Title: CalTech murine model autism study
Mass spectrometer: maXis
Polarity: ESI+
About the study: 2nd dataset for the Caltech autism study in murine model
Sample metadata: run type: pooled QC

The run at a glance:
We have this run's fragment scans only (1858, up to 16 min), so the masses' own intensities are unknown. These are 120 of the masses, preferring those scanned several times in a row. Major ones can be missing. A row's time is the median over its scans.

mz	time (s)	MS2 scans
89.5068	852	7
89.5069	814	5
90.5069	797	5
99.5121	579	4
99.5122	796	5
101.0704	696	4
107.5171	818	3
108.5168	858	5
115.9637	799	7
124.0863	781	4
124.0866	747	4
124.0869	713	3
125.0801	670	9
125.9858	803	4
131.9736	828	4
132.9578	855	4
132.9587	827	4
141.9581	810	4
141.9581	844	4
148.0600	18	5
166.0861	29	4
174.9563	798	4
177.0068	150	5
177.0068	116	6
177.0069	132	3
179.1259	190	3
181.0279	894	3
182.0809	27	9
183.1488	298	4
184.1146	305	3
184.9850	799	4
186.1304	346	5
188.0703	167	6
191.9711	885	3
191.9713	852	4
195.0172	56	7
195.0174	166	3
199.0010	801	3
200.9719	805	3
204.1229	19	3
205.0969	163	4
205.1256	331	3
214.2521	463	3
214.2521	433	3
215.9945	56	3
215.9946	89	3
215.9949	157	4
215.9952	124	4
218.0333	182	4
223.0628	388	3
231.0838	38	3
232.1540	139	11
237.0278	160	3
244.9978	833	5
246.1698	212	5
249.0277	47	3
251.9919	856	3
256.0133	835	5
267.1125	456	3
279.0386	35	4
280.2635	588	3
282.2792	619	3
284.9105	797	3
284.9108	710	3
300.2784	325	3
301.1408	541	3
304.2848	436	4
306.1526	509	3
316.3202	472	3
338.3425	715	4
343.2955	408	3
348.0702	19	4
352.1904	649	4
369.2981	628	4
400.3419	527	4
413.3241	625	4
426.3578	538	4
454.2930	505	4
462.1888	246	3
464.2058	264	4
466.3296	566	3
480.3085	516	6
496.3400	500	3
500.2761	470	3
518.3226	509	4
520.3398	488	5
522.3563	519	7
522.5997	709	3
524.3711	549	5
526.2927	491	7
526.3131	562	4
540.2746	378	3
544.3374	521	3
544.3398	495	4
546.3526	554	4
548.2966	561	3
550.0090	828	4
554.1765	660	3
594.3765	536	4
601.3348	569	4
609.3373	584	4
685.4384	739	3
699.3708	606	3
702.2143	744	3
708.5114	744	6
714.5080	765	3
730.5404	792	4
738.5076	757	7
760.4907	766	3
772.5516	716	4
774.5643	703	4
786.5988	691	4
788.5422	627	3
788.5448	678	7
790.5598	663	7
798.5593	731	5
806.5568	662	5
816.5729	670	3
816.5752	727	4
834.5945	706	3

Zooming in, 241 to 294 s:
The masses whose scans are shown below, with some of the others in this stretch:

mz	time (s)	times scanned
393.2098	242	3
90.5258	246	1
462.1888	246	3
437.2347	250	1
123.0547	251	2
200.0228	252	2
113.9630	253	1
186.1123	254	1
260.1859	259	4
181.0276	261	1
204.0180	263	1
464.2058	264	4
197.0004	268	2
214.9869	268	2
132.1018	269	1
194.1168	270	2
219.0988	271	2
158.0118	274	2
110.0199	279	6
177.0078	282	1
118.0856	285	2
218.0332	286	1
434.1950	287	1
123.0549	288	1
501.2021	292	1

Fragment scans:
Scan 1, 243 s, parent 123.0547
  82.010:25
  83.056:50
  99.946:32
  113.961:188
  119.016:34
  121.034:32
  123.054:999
Tentative composition C6H7N2O+.

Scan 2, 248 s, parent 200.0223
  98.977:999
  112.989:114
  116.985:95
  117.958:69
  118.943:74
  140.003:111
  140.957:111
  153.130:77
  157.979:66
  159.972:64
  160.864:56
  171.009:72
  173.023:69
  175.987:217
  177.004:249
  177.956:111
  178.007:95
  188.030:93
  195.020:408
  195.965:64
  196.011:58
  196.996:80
Reads as calcium adduct ion (CaC6H10NO4+). Estimated probability 0.97.

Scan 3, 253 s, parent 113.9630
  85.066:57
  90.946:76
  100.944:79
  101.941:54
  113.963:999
Likely inorganic or metal-containing ion. This scan alone may not settle the call. Estimated probability 0.75.

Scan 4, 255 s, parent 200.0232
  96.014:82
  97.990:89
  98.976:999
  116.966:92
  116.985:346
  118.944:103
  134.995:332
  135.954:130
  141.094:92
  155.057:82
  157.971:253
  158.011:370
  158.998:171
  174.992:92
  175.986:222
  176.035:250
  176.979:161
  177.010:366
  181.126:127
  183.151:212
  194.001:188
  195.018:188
Reads as calcium adduct ion (CaC6H10NO4+). Estimated probability 0.97.

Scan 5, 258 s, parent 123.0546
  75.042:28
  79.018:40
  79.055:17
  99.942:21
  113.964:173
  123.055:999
Tentative composition C6H7N2O+.

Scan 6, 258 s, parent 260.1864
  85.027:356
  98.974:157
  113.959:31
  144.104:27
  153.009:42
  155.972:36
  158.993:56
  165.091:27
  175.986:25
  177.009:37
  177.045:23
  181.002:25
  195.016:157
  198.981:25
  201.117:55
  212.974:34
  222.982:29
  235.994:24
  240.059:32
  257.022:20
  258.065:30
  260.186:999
Composition C13H26NO4+; not identified further. This scan alone may not settle the call.

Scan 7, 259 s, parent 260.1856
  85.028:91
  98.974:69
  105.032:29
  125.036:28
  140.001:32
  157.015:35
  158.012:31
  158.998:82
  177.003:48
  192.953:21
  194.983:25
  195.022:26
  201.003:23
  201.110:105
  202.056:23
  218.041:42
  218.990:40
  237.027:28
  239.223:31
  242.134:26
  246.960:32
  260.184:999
Tentative composition C13H26NO4+.

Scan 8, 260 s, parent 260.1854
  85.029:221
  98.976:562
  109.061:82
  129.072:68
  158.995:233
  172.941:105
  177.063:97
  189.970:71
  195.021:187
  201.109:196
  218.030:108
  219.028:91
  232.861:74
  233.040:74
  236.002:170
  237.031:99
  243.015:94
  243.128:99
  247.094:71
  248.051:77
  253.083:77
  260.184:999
Composition C13H26NO4+; not identified further. This scan alone may not settle the call. Much of the strong signal is not assigned to this ion.

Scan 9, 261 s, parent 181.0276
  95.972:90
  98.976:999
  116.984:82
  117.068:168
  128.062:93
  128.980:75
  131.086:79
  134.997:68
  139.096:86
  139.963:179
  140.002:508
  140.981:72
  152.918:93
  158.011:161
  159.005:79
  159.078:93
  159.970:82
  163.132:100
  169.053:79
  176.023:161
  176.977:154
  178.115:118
Not annotated.

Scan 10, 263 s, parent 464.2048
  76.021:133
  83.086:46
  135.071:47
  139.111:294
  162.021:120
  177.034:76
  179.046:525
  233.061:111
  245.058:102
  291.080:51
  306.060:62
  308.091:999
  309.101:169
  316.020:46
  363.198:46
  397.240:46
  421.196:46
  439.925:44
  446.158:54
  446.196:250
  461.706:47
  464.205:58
Likely 4-hydroxynonenal glutathione, CCCCCC(O)C(CC=O)SCC(NC(=O)CCC(N)C(=O)O)C(=O)NCC(=O)O or a close isomer (C19H33N3O8S, [M+H]+). Estimated probability 0.79.
Peak assignments:
- 464.205 precursor
- 446.196 C19H32N3O7S+
- 421.196 C18H33N2O7S+
- 309.101 C12H21O7S+
- 308.091 C10H18N3O6S+
- 291.080 C10H15N2O8+
- 162.021 C5H8NO3S+
- 139.111 C9H15O+
- 83.086 C6H11+
- 76.021 C2H6NS+

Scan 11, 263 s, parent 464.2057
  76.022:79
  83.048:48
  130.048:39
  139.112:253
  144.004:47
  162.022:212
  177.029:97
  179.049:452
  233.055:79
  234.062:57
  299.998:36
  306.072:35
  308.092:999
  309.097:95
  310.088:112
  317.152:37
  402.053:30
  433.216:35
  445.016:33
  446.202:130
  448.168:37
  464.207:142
Likely 4-hydroxynonenal glutathione, CCCCCC(O)C(CC=O)SCC(NC(=O)CCC(N)C(=O)O)C(=O)NCC(=O)O or a close isomer (C19H33N3O8S, [M+H]+). Estimated probability 0.81. Likely class: Carboxylic acids and derivatives.
Peak assignments:
- 464.207 precursor
- 234.062 C8H12NO7+
- 233.055 C11H9N2O4+
- 177.029 C8H5N2O3+
- 162.022 C5H8NO3S+
- 144.004 C3H2N3O4+
- 139.112 C9H15O+
- 83.048 C5H7O+
- 76.022 C2H6NS+

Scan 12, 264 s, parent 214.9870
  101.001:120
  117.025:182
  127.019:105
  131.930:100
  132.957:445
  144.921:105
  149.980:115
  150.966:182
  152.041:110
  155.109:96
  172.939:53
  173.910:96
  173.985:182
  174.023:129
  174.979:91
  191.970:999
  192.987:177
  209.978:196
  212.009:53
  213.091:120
Likely inorganic or metal-containing ion. This scan alone may not settle the call. Estimated probability 0.73.

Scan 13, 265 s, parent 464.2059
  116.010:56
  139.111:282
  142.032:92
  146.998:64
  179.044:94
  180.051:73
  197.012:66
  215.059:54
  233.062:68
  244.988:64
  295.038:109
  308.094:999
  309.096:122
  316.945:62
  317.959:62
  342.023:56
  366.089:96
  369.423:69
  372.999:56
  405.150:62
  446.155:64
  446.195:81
Tentative composition C19H34N3O8S+. Estimated probability 0.52.
Peak assignments:
- 446.195 C19H32N3O7S+
- 233.062 C13H13O2S+
- 197.012 C5H9O6S+
- 180.051 C5H10NO6+
- 179.044 C8H7N2O3+
- 142.032 C6H8NOS+
- 139.111 C9H15O+
Candidates for C19H33N3O8S [M+H]+, with the chance of each:
- GSHNA, CCCCCC1OC(O)CC1SCC(NC(=O)CCC(N)C(=O)O)C(=O)NCC(=O)O 0.38
- 4-hydroxynonenal glutathione, CCCCCC(O)C(CC=O)SCC(NC(=O)CCC(N)C(=O)O)C(=O)NCC(=O)O 0.06
- none of these 0.56

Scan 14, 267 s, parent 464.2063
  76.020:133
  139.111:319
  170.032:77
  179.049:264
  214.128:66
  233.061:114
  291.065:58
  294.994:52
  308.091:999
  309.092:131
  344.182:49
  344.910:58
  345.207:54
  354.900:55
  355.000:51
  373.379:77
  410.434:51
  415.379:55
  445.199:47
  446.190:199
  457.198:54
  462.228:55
[M+H]+ of C19H33N3O8S; a weak lead is 4-hydroxynonenal glutathione, CCCCCC(O)C(CC=O)SCC(NC(=O)CCC(N)C(=O)O)C(=O)NCC(=O)O or something close to it. This scan alone may not settle the call. Estimated probability 0.54.
Peak assignments:
- 345.207 C18H33O4S+
- 308.091 C10H18N3O6S+
- 291.065 C10H15N2O6S+
- 139.111 C9H15O+
Candidates for C19H33N3O8S [M+H]+, with the chance of each:
- 4-hydroxynonenal glutathione, CCCCCC(O)C(CC=O)SCC(NC(=O)CCC(N)C(=O)O)C(=O)NCC(=O)O 0.23
- GSHNA, CCCCCC1OC(O)CC1SCC(NC(=O)CCC(N)C(=O)O)C(=O)NCC(=O)O 0.18
- none of these 0.59

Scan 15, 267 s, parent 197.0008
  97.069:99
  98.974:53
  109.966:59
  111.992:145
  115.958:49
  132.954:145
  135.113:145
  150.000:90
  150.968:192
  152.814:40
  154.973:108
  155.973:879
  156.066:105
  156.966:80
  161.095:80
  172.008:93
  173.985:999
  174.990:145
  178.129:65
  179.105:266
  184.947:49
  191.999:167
Likely inorganic or metal-containing ion. Estimated probability 0.80.

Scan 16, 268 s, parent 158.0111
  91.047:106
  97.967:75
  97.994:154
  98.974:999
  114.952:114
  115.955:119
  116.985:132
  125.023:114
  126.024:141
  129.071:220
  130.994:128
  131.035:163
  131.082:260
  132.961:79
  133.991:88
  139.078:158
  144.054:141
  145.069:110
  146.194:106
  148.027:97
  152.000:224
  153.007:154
Tentative composition C2H8NO5S+. Another ion of the same compound would help confirm this. Much of the strong signal is not assigned to this ion.

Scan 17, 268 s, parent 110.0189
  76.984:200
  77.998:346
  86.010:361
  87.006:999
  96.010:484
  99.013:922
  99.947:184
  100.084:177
Likely inorganic or metal-containing ion. Estimated probability 0.81.

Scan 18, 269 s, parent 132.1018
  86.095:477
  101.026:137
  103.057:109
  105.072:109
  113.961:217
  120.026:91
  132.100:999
Precursor loses CH2O2 to 86.095.

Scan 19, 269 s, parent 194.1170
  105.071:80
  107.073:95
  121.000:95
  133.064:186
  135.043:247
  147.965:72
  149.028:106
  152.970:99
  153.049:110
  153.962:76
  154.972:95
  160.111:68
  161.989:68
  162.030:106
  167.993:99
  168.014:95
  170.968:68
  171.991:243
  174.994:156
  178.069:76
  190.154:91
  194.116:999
C11H16NO2+; most likely C11H15NO2 as [M+H]+. No structure assigned.

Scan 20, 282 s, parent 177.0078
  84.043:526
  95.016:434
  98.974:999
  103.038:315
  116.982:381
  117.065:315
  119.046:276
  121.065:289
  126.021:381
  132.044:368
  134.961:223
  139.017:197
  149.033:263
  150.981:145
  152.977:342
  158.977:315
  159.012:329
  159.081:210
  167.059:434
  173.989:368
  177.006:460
Precursor loses C3H6 to 134.961.

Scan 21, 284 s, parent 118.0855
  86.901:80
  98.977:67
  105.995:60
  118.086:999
Tentative composition C5H12NO2+.

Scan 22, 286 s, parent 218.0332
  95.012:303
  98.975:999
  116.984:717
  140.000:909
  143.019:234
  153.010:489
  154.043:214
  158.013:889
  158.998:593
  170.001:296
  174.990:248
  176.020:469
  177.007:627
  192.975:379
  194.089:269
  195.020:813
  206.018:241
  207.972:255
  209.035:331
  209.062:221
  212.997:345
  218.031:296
Precursor loses C2H4O2 to 158.013.

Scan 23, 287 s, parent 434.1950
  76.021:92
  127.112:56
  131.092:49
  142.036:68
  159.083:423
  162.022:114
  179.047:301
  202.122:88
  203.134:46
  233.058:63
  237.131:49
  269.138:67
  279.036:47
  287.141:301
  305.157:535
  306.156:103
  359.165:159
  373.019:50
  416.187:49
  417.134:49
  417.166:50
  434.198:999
C18H32N3O7S+; most likely C18H31N3O7S as [M+H]+. No structure assigned. Estimated probability 0.91. Likely class: Carboxylic acids and derivatives.
Peak assignments:
- 434.198 precursor
- 417.166 C18H29N2O7S+
- 416.187 C18H30N3O6S+
- 359.165 C16H27N2O5S+
- 306.156 C13H24NO7+
- 269.138 C14H21O5+
- 202.122 C13H16NO+
- 162.022 C5H8NO3S+
- 159.083 C8H15OS+
- 127.112 C8H15O+
- 76.021 C2H6NS+
Candidates for C18H31N3O7S [M+H]+, with the chance of each:
- CCCCCC(=O)CCSCC(NC(=O)CCC(N)C(=O)O)C(=O)NCC(=O)O (in silico) 0.19
- none of these 0.81

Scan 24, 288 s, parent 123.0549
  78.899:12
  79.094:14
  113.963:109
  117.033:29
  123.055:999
C6H7N2O+; most likely C6H6N2O as [M+H]+. No structure assigned.

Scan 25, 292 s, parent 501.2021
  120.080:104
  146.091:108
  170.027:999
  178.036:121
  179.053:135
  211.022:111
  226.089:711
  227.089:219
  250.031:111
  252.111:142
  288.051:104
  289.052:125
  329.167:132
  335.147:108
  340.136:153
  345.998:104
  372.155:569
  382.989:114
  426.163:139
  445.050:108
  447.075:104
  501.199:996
Unknown.

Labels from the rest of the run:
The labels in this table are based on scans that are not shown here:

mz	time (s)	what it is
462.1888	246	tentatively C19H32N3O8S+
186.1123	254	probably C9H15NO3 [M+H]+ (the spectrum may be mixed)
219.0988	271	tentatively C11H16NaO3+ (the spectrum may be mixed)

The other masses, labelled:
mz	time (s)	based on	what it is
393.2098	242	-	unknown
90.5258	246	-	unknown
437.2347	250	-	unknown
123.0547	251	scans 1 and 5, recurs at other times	tentatively C6H7N2O+ (perhaps background, or a peak's tail)
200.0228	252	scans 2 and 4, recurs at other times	probably a calcium adduct ion (perhaps background, or a peak's tail)
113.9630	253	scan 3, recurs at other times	probably an inorganic or metal-containing ion (perhaps background, or a peak's tail)
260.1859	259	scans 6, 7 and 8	probably C13H26NO4+
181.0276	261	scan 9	unknown
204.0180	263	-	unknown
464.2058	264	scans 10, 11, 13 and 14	likely 4-hydroxynonenal glutathione or an isomer, C19H33N3O8S [M+H]+
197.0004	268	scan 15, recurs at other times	probably an inorganic or metal-containing ion (perhaps background, or a peak's tail)
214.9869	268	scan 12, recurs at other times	probably an inorganic or metal-containing ion (perhaps background, or a peak's tail)
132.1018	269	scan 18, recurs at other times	unknown (perhaps background, or a peak's tail)
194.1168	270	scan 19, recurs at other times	probably C11H15NO2 [M+H]+ (perhaps background, or a peak's tail)
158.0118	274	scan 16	tentatively C2H8NO5S+ (the spectrum may be mixed)
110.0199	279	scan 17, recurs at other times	probably an inorganic or metal-containing ion (perhaps background, or a peak's tail)
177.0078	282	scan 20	unknown
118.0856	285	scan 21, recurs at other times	tentatively C5H12NO2+ (perhaps background, or a peak's tail)
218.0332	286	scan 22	unknown
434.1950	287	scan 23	probably C18H31N3O7S [M+H]+
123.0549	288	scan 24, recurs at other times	probably C6H6N2O [M+H]+ (perhaps background, or a peak's tail)
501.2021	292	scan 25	unknown